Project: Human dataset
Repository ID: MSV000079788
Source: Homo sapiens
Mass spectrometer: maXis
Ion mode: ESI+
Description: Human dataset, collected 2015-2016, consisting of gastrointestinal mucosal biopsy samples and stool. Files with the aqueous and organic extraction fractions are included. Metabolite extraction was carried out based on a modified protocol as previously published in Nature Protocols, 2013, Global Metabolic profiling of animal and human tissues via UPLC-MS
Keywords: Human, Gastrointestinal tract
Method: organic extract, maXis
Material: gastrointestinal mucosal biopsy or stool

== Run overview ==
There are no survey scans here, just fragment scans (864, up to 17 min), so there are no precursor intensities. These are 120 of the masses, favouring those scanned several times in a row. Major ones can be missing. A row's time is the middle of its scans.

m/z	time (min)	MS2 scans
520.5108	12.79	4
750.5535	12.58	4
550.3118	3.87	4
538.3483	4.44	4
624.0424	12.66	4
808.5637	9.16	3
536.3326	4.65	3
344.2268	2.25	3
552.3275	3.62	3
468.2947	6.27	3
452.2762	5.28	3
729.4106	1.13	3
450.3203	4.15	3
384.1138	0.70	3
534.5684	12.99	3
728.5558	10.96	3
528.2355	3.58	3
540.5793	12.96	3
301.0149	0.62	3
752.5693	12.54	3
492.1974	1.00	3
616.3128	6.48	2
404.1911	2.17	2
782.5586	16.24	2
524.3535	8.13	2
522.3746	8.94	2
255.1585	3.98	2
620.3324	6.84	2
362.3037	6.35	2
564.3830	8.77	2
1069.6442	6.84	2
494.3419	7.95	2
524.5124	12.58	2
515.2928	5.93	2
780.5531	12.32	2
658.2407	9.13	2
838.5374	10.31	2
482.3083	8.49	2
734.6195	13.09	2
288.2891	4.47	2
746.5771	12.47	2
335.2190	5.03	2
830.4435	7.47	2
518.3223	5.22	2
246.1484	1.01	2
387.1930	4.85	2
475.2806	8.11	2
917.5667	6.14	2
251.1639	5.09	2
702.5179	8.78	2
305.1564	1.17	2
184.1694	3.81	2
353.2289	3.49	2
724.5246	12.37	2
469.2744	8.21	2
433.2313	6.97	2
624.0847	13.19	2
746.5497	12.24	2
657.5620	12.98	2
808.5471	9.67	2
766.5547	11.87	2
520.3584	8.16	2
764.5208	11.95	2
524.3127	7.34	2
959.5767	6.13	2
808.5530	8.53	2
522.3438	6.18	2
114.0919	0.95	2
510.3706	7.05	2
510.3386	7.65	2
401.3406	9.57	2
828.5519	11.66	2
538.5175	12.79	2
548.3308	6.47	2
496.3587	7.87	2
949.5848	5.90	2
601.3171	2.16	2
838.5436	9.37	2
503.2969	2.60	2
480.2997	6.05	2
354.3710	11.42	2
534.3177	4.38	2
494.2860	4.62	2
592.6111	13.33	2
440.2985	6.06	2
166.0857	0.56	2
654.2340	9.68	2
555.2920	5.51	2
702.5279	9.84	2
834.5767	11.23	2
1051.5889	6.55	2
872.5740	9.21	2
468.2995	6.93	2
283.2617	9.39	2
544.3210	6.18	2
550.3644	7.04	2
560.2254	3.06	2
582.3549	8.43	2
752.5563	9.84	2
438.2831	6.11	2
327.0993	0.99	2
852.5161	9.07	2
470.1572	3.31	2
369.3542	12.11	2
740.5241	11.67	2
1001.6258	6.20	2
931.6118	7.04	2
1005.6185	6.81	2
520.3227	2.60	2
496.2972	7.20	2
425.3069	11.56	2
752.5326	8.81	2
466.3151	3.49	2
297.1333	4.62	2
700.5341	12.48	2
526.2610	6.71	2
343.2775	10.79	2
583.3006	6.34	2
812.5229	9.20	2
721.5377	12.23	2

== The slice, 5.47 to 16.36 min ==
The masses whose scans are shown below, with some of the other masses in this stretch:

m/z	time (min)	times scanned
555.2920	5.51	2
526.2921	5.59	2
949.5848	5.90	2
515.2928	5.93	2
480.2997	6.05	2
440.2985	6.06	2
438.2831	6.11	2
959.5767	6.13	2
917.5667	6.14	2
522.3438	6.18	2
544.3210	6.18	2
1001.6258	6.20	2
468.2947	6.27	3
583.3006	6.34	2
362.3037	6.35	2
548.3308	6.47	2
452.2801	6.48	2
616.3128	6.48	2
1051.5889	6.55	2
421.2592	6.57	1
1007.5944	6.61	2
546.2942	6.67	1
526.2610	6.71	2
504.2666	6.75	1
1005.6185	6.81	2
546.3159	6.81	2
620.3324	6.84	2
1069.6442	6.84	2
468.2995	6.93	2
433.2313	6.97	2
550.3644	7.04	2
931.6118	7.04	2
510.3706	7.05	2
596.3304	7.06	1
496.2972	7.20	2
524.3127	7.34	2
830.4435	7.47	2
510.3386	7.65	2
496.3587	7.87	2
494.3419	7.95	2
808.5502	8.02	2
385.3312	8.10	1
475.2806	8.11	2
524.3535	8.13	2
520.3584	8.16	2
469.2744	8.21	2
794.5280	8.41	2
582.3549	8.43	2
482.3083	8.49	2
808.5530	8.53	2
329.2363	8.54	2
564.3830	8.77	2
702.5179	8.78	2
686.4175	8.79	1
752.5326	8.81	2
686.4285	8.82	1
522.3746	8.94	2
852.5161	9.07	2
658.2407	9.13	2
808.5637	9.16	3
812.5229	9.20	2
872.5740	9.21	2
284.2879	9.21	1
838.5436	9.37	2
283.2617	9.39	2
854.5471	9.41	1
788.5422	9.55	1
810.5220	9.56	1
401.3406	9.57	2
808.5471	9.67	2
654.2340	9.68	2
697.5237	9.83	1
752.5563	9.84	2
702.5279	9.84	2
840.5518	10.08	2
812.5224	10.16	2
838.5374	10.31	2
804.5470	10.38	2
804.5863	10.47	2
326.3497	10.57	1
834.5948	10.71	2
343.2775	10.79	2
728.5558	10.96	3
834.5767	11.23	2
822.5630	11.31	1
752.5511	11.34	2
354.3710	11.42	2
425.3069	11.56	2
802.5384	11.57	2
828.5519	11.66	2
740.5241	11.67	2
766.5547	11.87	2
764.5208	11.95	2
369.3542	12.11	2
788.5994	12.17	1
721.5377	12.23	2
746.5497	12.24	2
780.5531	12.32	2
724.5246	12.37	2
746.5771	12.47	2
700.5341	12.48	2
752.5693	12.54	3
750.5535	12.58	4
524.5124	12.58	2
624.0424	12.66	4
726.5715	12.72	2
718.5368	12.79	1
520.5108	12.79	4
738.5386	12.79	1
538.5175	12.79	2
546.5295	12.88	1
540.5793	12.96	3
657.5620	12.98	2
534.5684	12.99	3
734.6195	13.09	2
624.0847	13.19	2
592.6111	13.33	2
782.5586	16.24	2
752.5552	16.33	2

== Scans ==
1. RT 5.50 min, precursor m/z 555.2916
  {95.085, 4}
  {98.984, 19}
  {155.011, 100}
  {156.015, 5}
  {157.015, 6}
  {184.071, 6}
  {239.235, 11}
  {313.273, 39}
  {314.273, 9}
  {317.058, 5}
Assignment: Probably LPI 16:0, C25H49O12P, as [M+H-H2O]+. Confidence 0.71.
Fragment ions: 95.085: C7H11+; 98.984: H4O4P+; 155.011: C3H8O5P+; 239.235: C16H31O+; 313.273: C19H37O3+

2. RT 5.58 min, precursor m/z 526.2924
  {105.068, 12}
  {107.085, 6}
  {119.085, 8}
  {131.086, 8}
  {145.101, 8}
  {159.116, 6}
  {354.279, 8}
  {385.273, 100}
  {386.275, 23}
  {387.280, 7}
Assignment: Level 3: LPE 22:6 | C27H44NO7P | [M+H]+.
Fragment ions: 107.085: C8H11+; 119.085: C9H11+; 131.086: C10H11+; 145.101: C11H13+; 159.116: C12H15+; 354.279: C24H36NO+; 385.273: C25H37O3+

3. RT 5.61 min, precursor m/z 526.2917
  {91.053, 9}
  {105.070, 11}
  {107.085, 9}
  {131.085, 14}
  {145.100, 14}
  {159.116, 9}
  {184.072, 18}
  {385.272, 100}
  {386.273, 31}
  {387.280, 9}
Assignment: Tentative composition C27H45NO7P+. Confidence 0.80. Class: Glycerophospholipids.
Fragment ions: 91.053: C7H7+; 105.070: C8H9+; 107.085: C8H11+; 131.085: C10H11+; 145.100: C11H13+; 159.116: C12H15+; 385.272: C25H37O3+

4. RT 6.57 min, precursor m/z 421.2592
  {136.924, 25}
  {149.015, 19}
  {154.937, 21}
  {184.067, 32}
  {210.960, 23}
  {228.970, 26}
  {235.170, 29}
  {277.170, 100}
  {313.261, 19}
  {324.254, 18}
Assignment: Not annotated.

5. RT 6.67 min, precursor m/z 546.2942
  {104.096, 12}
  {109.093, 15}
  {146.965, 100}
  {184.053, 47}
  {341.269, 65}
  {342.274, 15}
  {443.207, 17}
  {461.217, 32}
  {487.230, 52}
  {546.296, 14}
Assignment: Unassigned.

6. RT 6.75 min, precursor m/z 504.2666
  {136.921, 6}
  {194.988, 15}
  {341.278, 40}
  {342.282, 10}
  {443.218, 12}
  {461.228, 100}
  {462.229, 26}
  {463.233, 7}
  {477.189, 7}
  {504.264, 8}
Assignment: Tentatively the lipid LPE 17:1;O (C22H44NO8P, [M+Na]+). Confidence 0.53.
Fragment ions: 443.218: C20H37NaO7P+; 461.228: C20H39NaO8P+; 504.264: C22H44NNaO8P+ precursor

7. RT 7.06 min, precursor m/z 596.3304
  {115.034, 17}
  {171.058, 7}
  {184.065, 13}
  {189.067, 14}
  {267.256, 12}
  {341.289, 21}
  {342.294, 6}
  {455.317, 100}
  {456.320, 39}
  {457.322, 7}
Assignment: Lipid: PE 26:6 (C31H50NO8P, [M+H]+).
Fragment ions: 189.067: C8H14O3P+; 455.317: C29H43O4+

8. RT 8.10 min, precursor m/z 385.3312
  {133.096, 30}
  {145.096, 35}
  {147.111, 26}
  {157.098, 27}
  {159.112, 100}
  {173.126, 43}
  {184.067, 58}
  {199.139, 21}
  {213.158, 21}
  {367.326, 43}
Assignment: Fragments with one fitting formula: 147.111 C6H15N2O2+, 145.096 C6H13N2O2+, 133.096 C5H13N2O2+.

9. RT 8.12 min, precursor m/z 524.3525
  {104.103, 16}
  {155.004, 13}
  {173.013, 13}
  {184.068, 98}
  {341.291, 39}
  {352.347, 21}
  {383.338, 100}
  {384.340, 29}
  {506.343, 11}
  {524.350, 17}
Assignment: Losses from the precursor: H2O to 506.343.

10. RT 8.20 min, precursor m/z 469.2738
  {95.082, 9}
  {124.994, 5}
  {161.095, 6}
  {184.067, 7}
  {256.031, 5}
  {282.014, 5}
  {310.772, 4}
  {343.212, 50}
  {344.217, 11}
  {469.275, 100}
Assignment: No annotation.

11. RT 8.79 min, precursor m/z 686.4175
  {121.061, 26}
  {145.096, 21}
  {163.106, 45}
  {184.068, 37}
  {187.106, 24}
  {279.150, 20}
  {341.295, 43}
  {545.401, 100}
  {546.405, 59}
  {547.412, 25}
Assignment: Losses from the precursor: C2H8NO4P to 545.401. Fragments with one fitting formula: 163.106 C6H15N2O3+, 145.096 C6H13N2O2+.

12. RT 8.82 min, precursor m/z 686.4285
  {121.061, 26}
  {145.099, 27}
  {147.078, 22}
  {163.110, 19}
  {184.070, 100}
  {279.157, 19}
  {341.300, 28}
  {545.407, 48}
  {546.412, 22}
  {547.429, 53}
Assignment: Losses from the precursor: C2H8NO4P to 545.407.

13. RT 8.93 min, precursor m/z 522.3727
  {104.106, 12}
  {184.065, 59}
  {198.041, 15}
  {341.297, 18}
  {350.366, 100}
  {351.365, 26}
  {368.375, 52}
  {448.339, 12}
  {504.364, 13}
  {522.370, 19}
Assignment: Losses from the precursor: H2O to 504.364. Fragments with one fitting formula: 104.106 C5H14NO+. Formula candidates: C29H52N3O3S+, score 0.09.

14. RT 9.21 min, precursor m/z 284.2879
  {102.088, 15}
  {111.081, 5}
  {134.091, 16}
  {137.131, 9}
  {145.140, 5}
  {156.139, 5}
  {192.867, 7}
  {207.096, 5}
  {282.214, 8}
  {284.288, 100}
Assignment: Not annotated.

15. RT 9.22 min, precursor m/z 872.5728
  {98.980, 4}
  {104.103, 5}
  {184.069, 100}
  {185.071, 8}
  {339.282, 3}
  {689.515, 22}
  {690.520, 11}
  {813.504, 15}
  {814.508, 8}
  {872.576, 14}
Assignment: Tentative composition C50H83NO9P+. A better scan would help confirm this.

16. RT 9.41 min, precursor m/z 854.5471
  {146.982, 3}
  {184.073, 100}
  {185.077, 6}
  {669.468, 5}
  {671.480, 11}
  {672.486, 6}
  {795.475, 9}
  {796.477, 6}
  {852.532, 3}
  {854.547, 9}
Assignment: Tentative composition C44H82NNaO11P+. This ion alone may not settle the call. Confidence 0.54.
Fragment ions: 795.475: C41H73NaO11P+; 796.477: C40H72NNaO11P+; 854.547: C44H82NNaO11P+ precursor

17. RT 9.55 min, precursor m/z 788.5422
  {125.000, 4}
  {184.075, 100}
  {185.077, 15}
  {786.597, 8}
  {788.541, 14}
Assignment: Probably PS 36:2, C42H78NO10P, as [M+H]+. Confidence 0.84.
Fragment ions: 125.000: C2H6O4P+; 788.541: C42H79NO10P+ precursor

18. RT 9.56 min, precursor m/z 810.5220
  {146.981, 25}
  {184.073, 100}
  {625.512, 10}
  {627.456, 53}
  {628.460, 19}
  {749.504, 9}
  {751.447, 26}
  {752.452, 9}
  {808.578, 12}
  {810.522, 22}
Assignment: Elutes with scan 17, and the two masses fit one molecule, C42H78NO10P, as [M+H]+ there and [M+Na]+ here. The ion is then C42H78NNaO10P+.
Fragment ions: 146.981: C2H5NaO4P+; 749.504: C41H75NaO8P+; 751.447: C39H69NaO10P+; 810.522: C42H78NNaO10P+ precursor

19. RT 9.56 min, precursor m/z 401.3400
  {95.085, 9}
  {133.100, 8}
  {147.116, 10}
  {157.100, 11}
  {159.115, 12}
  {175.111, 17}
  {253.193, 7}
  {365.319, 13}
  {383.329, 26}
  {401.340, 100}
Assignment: Ion C27H45O2+, likely [M+H]+ of C27H44O2; structure open. Confidence 0.91.
Fragment ions: 95.085: C7H11+; 133.100: C10H13+; 147.116: C11H15+; 157.100: C12H13+; 159.115: C12H15+; 175.111: C12H15O+; 365.319: C27H41+; 383.329: C27H43O+; 401.340: C27H45O2+ precursor
Chance of each structure for C27H44O2 [M+H]+: 7-Oxocholesterol, CC(C)CCCC(C)C1CCC2C3C(=O)C=C4CC(O)CCC4(C)C3CCC12C (0.25); Cholesta-5,7-diene-1,3-diol, CC(C)CCCC(C)C1CCC2C3=CC=C4CC(O)CC(O)C4(C)C3CCC21C (0.13); alfacalcidol, C=C1C(=CC=C2CCCC3(C)C2CCC3C(C)CCCC(C)C)CC(O)CC1O (0.11); CC(C)CCCC(C)C1CCC2C3CCC45OC4C(=O)CCC5(C)C3CCC12C (0.05); none of these (0.46)

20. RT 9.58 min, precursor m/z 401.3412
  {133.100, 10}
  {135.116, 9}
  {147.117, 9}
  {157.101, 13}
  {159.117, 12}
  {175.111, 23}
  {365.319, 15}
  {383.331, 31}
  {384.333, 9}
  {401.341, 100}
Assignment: Ion C27H45O2+, likely [M+H]+ of C27H44O2; structure open. Confidence 0.95.
Fragment ions: 133.100: C10H13+; 135.116: C10H15+; 147.117: C11H15+; 157.101: C12H13+; 159.117: C12H15+; 175.111: C12H15O+; 365.319: C27H41+; 383.331: C27H43O+; 401.341: C27H45O2+ precursor

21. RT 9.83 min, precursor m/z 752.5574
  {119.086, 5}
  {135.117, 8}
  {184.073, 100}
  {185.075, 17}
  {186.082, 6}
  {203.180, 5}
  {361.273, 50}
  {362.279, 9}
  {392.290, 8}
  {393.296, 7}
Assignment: The ion is C41H80NNaO7P+. This ion alone may not settle the call. Confidence 0.96.
Fragment ions: 119.086: C9H11+; 135.117: C10H15+; 203.180: C15H23+; 361.273: C23H37O3+

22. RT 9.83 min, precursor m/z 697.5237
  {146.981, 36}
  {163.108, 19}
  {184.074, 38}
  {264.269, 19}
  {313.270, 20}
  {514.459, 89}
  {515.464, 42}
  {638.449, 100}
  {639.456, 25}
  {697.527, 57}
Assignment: Ion C37H75N2NaO6P+, likely [M+Na]+ of C37H75N2O6P; structure open. Confidence 0.76.
Fragment ions: 146.981: C2H5NaO4P+; 264.269: C18H34N+; 313.270: C19H37O3+; 638.449: C34H66NNaO6P+; 697.527: C37H75N2NaO6P+ precursor

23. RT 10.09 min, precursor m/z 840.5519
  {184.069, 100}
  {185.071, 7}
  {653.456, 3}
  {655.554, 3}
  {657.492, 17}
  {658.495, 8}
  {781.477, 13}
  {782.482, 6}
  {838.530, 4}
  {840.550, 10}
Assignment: Tentative composition C47H80NNaO8P+. Confidence 0.51.
Fragment ions: 781.477: C44H71NaO8P+; 840.550: C47H80NNaO8P+ precursor

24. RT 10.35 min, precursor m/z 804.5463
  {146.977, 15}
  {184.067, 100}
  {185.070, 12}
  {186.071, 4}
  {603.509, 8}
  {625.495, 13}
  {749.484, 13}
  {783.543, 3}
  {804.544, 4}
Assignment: Tentative composition C46H79NO8P+. Much of the strong signal is not assigned to this ion.

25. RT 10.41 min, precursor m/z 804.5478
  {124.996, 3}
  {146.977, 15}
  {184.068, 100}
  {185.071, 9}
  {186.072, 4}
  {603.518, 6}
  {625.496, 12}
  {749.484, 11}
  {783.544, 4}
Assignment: Tentative composition C46H79NO8P+. A better scan would help confirm this. Much of the strong signal is not assigned to this ion.

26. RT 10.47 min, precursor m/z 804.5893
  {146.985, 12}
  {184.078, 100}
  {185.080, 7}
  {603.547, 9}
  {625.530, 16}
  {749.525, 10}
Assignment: Tentative composition C47H83NO7P+. Much of the strong signal is not assigned to this ion.

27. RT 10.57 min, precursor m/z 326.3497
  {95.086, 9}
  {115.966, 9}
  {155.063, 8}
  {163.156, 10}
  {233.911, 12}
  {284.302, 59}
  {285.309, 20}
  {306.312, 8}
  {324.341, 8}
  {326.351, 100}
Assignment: Losses from the precursor: C3H6 to 284.302. Fragments with one fitting formula: 95.086 C7H11+.

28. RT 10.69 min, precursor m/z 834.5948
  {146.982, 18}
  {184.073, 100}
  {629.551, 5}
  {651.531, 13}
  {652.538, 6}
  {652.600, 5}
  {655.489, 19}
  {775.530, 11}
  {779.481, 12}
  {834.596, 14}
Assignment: Ion C48H85NO8P+, likely [M+H]+ of C48H84NO8P; structure open. Confidence 0.84. Class: Glycerophospholipids.
Fragment ions: 652.600: C44H78NO2+; 775.530: C45H76O8P+; 834.596: C48H85NO8P+ precursor

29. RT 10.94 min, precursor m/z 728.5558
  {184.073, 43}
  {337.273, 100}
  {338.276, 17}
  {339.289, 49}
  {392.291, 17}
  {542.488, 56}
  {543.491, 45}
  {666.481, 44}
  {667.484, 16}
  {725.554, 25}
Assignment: The ion is C41H79NO7P+. Confidence 1.00.
Fragment ions: 337.273: C21H37O3+; 339.289: C21H39O3+; 666.481: C38H69NO6P+

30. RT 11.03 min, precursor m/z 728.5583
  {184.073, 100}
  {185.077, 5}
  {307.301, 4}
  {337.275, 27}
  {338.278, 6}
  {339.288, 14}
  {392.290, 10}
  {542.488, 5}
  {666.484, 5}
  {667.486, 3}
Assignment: The ion is C41H79NO7P+. Confidence 1.00.
Fragment ions: 307.301: C21H39O+; 339.288: C21H39O3+; 392.290: C20H43NO4P+; 666.484: C38H69NO6P+

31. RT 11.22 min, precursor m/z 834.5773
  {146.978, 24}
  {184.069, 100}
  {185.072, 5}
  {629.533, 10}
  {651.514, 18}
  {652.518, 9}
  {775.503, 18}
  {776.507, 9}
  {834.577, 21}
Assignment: Tentative composition C40H84NO16+. The call may need more than this one scan. Much of the strong signal is not assigned to this ion.

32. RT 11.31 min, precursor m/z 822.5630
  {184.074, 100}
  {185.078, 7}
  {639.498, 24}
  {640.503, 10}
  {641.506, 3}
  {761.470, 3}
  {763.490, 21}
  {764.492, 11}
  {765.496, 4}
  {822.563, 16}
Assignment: Tentatively the lipid PC 38:6;O (C46H80NO9P, [M+H]+). Confidence 0.53.
Fragment ions: 763.490: C43H72O9P+; 822.563: C46H81NO9P+ precursor

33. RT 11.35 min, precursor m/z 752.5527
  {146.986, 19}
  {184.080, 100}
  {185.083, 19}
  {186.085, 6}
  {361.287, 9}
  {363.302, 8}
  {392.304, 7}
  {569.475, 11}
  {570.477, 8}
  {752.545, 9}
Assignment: Tentative composition C43H79NO7P+. A better scan would help confirm this.

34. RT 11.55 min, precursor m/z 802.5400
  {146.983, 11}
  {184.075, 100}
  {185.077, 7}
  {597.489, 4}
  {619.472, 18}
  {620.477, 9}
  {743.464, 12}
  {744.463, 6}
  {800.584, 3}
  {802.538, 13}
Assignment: The ion is C44H78NNaO8P+. Confidence 0.94.
Fragment ions: 146.983: C4H4O4P+; 743.464: C41H69NaO8P+; 802.538: C44H78NNaO8P+ precursor

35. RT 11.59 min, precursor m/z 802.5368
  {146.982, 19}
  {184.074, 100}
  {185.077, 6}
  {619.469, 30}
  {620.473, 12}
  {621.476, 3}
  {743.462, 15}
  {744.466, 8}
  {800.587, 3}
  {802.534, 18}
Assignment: The ion is C44H78NNaO8P+. Confidence 0.94.
Fragment ions: 146.982: C2H5NaO4P+; 743.462: C41H69NaO8P+; 802.534: C44H78NNaO8P+ precursor

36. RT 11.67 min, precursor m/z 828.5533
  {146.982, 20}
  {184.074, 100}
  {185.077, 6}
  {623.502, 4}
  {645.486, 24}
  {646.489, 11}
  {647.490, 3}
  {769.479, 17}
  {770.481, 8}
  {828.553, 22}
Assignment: Tentative composition C46H80NNaO8P+. Confidence 0.89.
Fragment ions: 146.982: C2H5NaO4P+; 769.479: C43H71NaO8P+; 828.553: C46H80NNaO8P+ precursor

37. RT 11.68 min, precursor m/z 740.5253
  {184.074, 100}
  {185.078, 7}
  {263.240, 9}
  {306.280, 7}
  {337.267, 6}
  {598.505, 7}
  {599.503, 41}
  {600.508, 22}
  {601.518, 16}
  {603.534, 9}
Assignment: The ion is C41H75NO8P+. Confidence 0.95.
Fragment ions: 306.280: C20H36NO+; 599.503: C39H67O4+; 600.508: C35H71NO4P+; 601.518: C39H69O4+; 603.534: C39H71O4+

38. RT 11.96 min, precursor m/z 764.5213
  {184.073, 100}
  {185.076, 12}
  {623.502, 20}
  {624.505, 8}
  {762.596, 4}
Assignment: The ion is C43H75NO8P+. Confidence 0.99.
Fragment ions: 623.502: C41H67O4+

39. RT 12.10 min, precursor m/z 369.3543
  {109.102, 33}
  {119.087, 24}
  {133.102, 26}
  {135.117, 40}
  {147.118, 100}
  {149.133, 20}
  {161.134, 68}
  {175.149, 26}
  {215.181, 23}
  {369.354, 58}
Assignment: Fragments with one fitting formula: 149.133 C11H17+, 135.117 C10H15+, 133.102 C10H13+, 109.102 C8H13+.

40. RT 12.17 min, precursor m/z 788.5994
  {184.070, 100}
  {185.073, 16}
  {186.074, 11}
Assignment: Tentative composition C44H85NO8P+. What was isolated is the M+2 isotope of that ion.

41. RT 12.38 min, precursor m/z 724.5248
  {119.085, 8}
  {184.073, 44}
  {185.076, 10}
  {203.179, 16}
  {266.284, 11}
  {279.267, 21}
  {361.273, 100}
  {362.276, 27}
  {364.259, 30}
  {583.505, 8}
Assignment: The ion is C41H75NO7P+. Confidence 1.00.
Fragment ions: 119.085: C9H11+; 203.179: C15H23+; 266.284: C18H36N+; 279.267: C19H35O+; 361.273: C23H37O3+; 583.505: C39H67O3+

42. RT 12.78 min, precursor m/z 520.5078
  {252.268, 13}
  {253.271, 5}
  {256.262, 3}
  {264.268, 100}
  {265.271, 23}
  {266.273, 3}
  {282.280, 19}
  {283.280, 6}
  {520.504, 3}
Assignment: The fragments point to ceramide: Cer 18:1;O2/16:0, C34H67NO3, [M+H-H2O]+.
Fragment ions: 252.268: C17H34N+; 264.268: C18H34N+; 282.280: C18H36NO+; 520.504: C34H66NO2+ precursor

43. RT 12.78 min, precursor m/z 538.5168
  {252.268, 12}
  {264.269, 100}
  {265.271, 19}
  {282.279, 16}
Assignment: Elutes with scan 42, and together they fit one molecule, C34H67NO3, as [M+H-H2O]+ there and [M+H]+ here. Level 3: Cer 18:1;O2/16:0 | C34H67NO3 | [M+H]+. Double-bond positions are not determined.
Fragment ions: 252.268: C17H34N+; 264.269: C18H34N+; 282.279: C18H36NO+

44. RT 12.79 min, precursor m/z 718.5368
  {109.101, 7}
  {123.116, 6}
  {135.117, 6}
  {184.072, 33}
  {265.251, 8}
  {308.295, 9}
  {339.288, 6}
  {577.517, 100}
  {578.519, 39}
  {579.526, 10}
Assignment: The ion is C39H77NO8P+. Confidence 1.00.
Fragment ions: 109.101: C8H13+; 123.116: C9H15+; 135.117: C10H15+; 265.251: C18H33O+; 308.295: C20H38NO+; 339.288: C21H39O3+; 577.517: C37H69O4+

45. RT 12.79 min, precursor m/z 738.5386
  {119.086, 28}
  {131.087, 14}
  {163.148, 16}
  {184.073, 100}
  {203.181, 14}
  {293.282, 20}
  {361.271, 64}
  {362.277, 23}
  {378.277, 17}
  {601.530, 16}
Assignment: ether phosphatidylcholine; PC O-34:5; C42H76NO7P; [M+H]+.
Fragment ions: 119.086: C9H11+; 163.148: C12H19+; 293.282: C20H37O+; 361.271: C23H37O3+; 601.530: C36H74O4P+

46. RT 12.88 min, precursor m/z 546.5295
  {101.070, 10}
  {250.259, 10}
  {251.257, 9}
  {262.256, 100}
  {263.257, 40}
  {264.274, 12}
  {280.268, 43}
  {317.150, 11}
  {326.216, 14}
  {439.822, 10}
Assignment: Fragments with one fitting formula: 101.070 C4H9N2O+.

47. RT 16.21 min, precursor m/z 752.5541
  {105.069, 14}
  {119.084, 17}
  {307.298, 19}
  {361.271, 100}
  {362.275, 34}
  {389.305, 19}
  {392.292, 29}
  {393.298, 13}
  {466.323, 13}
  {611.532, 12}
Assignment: The ion is C43H79NO7P+. Confidence 1.00.
Fragment ions: 105.069: C8H9+; 119.084: C9H11+; 307.298: C21H39O+; 361.271: C23H37O3+; 389.305: C25H41O3+

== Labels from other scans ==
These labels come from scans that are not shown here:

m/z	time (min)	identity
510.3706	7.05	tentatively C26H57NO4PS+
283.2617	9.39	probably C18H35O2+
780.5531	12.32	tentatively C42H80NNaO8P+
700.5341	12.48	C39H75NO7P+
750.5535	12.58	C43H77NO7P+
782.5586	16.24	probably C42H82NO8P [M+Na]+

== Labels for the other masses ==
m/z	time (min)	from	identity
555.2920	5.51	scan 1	likely LPI 16:0, C25H49O12P [M+H-H2O]+
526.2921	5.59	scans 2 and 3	LPE 22:6, C27H44NO7P [M+H]+
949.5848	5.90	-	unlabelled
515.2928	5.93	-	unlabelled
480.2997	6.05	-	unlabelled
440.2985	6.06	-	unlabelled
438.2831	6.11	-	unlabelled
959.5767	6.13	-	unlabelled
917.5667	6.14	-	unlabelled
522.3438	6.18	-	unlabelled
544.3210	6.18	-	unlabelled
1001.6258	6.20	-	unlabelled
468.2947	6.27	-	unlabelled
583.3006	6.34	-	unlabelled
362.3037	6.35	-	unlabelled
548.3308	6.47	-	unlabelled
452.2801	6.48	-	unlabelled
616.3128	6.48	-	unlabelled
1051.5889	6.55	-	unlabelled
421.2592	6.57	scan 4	unlabelled
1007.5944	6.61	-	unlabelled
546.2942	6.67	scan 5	unlabelled
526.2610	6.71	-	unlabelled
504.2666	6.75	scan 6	tentatively LPE 17:1;O, C22H44NO8P [M+Na]+
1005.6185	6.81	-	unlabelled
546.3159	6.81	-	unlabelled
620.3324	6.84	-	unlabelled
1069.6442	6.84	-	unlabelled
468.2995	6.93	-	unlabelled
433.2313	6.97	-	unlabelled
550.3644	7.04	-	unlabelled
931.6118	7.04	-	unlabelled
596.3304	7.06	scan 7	PE 26:6, C31H50NO8P [M+H]+
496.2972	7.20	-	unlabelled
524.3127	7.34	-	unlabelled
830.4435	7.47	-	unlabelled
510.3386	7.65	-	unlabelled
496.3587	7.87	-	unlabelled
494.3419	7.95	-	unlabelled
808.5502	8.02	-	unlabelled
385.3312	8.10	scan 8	unlabelled
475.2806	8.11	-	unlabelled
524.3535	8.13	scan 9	unlabelled
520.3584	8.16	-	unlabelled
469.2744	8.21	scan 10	unlabelled
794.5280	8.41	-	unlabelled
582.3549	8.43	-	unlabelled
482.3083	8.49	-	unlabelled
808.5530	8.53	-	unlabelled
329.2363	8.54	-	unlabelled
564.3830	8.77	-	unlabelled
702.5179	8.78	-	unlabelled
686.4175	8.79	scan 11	unlabelled
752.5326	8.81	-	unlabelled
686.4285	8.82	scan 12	unlabelled
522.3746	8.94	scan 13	unlabelled
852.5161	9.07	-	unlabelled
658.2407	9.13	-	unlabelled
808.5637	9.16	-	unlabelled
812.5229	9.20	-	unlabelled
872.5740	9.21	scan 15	tentatively C50H83NO9P+
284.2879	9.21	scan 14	unlabelled
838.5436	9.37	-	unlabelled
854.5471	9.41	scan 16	tentatively C44H82NNaO11P+
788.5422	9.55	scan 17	likely PS 36:2, C42H78NO10P [M+H]+
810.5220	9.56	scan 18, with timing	probably [M+Na]+ of the molecule that gives 788.5422 (likely PS 36:2)
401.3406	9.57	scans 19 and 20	probably C27H44O2 [M+H]+
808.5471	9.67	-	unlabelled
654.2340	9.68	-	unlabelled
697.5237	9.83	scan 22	probably C37H75N2O6P [M+Na]+
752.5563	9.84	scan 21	probably C41H80NNaO7P+
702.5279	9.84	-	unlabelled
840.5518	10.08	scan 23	tentatively C47H80NNaO8P+
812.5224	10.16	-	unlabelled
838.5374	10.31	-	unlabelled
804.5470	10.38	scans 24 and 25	tentatively C46H79NO8P+ (the spectrum may be mixed)
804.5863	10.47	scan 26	tentatively C47H83NO7P+ (the spectrum may be mixed)
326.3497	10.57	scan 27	unlabelled
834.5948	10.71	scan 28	probably C48H84NO8P [M+H]+
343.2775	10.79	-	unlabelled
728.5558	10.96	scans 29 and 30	C41H79NO7P+
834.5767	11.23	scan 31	tentatively C40H84NO16+ (the spectrum may be mixed)
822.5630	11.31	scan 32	tentatively PC 38:6;O, C46H80NO9P [M+H]+
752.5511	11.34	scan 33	tentatively C43H79NO7P+
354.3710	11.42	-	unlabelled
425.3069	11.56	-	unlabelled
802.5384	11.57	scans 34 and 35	C44H78NNaO8P+
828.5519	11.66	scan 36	tentatively C46H80NNaO8P+
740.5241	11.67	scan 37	C41H75NO8P+
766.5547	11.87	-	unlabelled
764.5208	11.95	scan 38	C43H75NO8P+
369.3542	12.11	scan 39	unlabelled
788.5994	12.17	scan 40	perhaps an isotope peak of C44H85NO8P+
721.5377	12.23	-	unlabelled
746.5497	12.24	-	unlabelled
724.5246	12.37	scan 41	C41H75NO7P+
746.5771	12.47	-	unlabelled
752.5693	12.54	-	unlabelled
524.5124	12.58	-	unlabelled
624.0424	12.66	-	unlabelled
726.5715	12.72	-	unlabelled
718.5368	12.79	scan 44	C39H77NO8P+
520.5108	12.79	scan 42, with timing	probably [M+H-H2O]+ of the molecule that gives 538.5175 (Cer 18:1;O2/16:0)
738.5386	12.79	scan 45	PC O-34:5, C42H76NO7P [M+H]+
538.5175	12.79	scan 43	Cer 18:1;O2/16:0, C34H67NO3 [M+H]+
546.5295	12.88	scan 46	unlabelled
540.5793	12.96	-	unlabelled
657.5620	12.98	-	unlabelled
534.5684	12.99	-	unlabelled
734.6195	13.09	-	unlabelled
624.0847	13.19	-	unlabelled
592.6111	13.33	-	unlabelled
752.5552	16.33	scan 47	C43H79NO7P+

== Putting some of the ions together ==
- At 9.55 min, 2 masses probably come from one molecule, likely PS 36:2 (C42H78NO10P): 788.5422 [M+H]+ and 810.5220 [M+Na]+.
- At 12.79 min, 2 masses probably come from one molecule, Cer 18:1;O2/16:0 (C34H67NO3): 538.5175 [M+H]+ and 520.5108 [M+H-H2O]+.